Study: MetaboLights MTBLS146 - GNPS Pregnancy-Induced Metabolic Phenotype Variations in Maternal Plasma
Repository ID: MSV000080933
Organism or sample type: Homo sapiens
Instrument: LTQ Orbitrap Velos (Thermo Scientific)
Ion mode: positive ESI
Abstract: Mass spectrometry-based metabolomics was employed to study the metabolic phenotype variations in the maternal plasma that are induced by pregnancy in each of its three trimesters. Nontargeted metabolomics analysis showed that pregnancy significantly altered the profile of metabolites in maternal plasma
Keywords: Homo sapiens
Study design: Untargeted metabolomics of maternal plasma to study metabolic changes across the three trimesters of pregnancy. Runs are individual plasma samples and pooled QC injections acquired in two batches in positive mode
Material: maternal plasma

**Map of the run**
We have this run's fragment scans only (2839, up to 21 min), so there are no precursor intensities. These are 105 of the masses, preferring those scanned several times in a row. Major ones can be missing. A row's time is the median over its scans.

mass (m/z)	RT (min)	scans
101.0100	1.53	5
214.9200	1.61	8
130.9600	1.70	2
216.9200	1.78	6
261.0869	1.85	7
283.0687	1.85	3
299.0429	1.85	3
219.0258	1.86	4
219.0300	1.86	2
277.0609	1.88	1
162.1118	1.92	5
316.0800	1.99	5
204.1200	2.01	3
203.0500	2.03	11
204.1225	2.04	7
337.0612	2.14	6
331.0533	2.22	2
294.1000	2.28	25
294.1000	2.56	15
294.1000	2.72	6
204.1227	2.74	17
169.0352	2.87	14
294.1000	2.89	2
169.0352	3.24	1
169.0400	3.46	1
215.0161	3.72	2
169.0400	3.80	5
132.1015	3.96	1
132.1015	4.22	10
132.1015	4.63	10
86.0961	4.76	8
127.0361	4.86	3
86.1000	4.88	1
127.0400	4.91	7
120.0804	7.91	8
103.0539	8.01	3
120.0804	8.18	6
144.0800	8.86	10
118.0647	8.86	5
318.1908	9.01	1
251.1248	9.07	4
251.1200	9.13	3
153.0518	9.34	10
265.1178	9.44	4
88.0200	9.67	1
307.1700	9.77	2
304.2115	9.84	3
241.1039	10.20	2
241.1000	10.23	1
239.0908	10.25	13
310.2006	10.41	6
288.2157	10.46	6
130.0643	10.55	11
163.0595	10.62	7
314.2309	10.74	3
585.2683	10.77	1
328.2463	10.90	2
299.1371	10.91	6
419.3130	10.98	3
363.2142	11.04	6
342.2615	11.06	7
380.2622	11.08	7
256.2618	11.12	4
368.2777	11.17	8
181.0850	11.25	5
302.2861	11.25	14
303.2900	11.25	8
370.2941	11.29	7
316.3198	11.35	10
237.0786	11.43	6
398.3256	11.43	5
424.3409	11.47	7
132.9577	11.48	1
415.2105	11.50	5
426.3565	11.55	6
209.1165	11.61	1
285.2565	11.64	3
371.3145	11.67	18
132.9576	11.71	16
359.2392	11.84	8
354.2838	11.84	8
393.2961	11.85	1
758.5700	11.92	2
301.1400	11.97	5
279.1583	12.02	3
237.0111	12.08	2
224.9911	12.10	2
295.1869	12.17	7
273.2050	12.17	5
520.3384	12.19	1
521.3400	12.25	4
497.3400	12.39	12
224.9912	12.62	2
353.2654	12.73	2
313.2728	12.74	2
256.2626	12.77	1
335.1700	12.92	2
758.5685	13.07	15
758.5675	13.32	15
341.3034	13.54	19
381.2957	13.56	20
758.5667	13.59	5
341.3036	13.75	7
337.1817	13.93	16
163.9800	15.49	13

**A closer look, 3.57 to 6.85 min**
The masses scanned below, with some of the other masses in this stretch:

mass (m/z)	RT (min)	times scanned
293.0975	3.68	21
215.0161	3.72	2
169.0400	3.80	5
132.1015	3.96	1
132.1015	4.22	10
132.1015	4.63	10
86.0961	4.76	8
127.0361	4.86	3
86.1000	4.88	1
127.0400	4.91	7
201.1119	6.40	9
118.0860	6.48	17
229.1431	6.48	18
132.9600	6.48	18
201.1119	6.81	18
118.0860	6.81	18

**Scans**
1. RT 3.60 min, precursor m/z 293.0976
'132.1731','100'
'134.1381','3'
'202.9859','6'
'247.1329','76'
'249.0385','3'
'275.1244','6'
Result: Reads as metal adduct ion. This scan alone may not settle the call.

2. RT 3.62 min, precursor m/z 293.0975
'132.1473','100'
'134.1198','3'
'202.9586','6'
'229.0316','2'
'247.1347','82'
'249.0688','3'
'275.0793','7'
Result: Best ion formula, uncertain: C10H17N2O8+. This ion alone may not settle the call. Much of the strong signal is not assigned to this ion.

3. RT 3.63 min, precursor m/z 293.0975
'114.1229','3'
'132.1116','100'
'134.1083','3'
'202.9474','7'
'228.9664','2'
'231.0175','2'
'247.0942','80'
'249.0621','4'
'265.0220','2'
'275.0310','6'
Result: Best ion formula, uncertain: C10H17N2O8+. This ion alone may not settle the call.

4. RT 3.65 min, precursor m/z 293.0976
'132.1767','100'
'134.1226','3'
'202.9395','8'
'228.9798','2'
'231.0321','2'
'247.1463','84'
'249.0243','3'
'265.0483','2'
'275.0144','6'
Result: Best ion formula, uncertain: C10H17N2O8+. This ion alone may not settle the call. Much of the strong signal is not assigned to this ion.

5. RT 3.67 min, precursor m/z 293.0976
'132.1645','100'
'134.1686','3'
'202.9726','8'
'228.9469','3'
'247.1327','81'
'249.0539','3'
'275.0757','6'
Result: Reads as metal adduct ion. This scan alone may not settle the call.

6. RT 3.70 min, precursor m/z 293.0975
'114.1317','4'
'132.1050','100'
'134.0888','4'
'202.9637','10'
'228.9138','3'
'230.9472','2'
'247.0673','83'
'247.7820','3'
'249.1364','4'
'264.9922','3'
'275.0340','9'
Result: Best ion formula, uncertain: C10H17N2O8+. This ion alone may not settle the call. Much of the strong signal is not assigned to this ion.

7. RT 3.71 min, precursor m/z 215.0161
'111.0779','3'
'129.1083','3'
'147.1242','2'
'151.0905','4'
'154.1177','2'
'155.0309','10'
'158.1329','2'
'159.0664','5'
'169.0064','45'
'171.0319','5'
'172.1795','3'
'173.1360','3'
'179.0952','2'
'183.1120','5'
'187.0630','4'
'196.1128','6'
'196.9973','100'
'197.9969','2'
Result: Composition C6H8NaO7+; not identified further. This scan alone may not settle the call. Much of the strong signal is not assigned to this ion.

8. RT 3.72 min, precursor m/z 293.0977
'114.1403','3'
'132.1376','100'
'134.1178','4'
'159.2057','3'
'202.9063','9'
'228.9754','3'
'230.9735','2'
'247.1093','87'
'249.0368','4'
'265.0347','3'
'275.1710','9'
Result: Reads as metal adduct ion. This scan alone may not settle the call.

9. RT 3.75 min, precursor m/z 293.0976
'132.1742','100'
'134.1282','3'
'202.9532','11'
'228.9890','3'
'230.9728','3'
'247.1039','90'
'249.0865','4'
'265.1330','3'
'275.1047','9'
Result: Reads as metal adduct ion. This scan alone may not settle the call.

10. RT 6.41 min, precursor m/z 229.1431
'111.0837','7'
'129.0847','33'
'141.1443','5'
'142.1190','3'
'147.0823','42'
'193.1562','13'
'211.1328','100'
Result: Ion C12H21O4+, likely [M+H]+ of C12H20O4; structure open.
Peaks:
211.1328 = C12H19O3+

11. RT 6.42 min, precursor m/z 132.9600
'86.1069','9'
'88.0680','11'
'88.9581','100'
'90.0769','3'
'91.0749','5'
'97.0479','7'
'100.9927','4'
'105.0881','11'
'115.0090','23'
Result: Reads as inorganic or metal-containing ion. This scan alone may not settle the call.

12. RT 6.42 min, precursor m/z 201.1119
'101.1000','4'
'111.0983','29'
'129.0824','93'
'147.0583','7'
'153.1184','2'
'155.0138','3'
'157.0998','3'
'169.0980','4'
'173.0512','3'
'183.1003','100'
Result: Best ion formula, uncertain: C10H17O4+. This scan alone may not settle the call. Much of the strong signal is not assigned to this ion.

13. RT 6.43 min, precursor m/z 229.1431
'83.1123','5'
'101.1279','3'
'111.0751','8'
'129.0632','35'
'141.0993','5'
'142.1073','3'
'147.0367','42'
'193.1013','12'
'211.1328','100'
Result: Best ion formula, uncertain: C12H21O4+. This scan alone may not settle the call.
Peaks:
211.1328 = C12H19O3+

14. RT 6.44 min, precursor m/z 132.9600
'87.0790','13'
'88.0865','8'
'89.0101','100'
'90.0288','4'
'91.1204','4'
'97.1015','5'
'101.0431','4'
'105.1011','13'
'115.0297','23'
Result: Reads as inorganic or metal-containing ion. This scan alone may not settle the call.

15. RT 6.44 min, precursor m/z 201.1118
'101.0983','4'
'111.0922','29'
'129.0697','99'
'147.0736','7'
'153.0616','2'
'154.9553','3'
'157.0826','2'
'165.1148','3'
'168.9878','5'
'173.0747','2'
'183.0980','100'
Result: Best ion formula, uncertain: C10H17O4+. This scan alone may not settle the call.

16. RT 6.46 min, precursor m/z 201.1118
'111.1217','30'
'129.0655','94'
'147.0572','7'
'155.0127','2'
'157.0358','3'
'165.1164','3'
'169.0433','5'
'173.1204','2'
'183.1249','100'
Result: Best ion formula, uncertain: C10H17O4+. This scan alone may not settle the call. Much of the strong signal is not assigned to this ion.

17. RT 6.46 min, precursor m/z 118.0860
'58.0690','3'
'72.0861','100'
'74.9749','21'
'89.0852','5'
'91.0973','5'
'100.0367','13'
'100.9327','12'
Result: Best ion formula, uncertain: C5H12NO2+. Much of the strong signal is not assigned to this ion.

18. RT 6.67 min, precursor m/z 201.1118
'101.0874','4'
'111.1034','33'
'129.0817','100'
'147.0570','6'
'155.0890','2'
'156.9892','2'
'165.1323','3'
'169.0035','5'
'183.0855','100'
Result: Best ion formula, uncertain: C10H17O4+. This scan alone may not settle the call. Much of the strong signal is not assigned to this ion.

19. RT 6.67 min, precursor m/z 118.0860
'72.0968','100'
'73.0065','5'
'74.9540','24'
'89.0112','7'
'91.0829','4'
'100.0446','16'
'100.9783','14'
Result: Best ion formula, uncertain: C5H12NO2+. Much of the strong signal is not assigned to this ion.

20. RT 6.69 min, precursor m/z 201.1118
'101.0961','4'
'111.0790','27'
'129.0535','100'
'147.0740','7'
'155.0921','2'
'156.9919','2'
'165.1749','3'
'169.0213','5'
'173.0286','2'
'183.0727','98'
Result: Best ion formula, uncertain: C10H17O4+. This scan alone may not settle the call.
Peaks:
129.0535 = C6H9O3+
111.0790 = C7H11O+
101.0961 = C6H13O+

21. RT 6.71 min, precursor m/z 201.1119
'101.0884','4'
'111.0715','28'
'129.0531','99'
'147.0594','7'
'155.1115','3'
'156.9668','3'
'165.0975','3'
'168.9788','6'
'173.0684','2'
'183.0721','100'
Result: Best ion formula, uncertain: C10H17O4+. This scan alone may not settle the call. Much of the strong signal is not assigned to this ion.

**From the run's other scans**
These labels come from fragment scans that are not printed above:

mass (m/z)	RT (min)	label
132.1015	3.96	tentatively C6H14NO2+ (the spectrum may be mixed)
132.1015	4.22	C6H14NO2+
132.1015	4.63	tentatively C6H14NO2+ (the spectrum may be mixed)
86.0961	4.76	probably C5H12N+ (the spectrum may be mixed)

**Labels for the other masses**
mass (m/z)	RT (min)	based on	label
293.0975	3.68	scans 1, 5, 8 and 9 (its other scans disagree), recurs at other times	probably a metal adduct ion (perhaps background, or a peak's tail)
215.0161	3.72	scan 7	probably C6H8NaO7+ (the spectrum may be mixed)
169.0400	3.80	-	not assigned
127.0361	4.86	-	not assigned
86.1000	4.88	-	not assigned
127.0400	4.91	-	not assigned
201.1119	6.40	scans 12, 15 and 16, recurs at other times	tentatively C10H17O4+ (the spectrum may be mixed) (perhaps background, or a peak's tail)
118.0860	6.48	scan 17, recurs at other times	tentatively C5H12NO2+ (the spectrum may be mixed) (perhaps background, or a peak's tail)
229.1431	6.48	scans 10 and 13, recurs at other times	probably C12H20O4 [M+H]+ (perhaps background, or a peak's tail)
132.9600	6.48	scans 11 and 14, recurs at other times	probably an inorganic or metal-containing ion (perhaps background, or a peak's tail)
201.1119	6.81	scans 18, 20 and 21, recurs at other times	tentatively C10H17O4+ (the spectrum may be mixed) (perhaps background, or a peak's tail)
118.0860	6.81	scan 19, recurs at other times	tentatively C5H12NO2+ (the spectrum may be mixed) (perhaps background, or a peak's tail)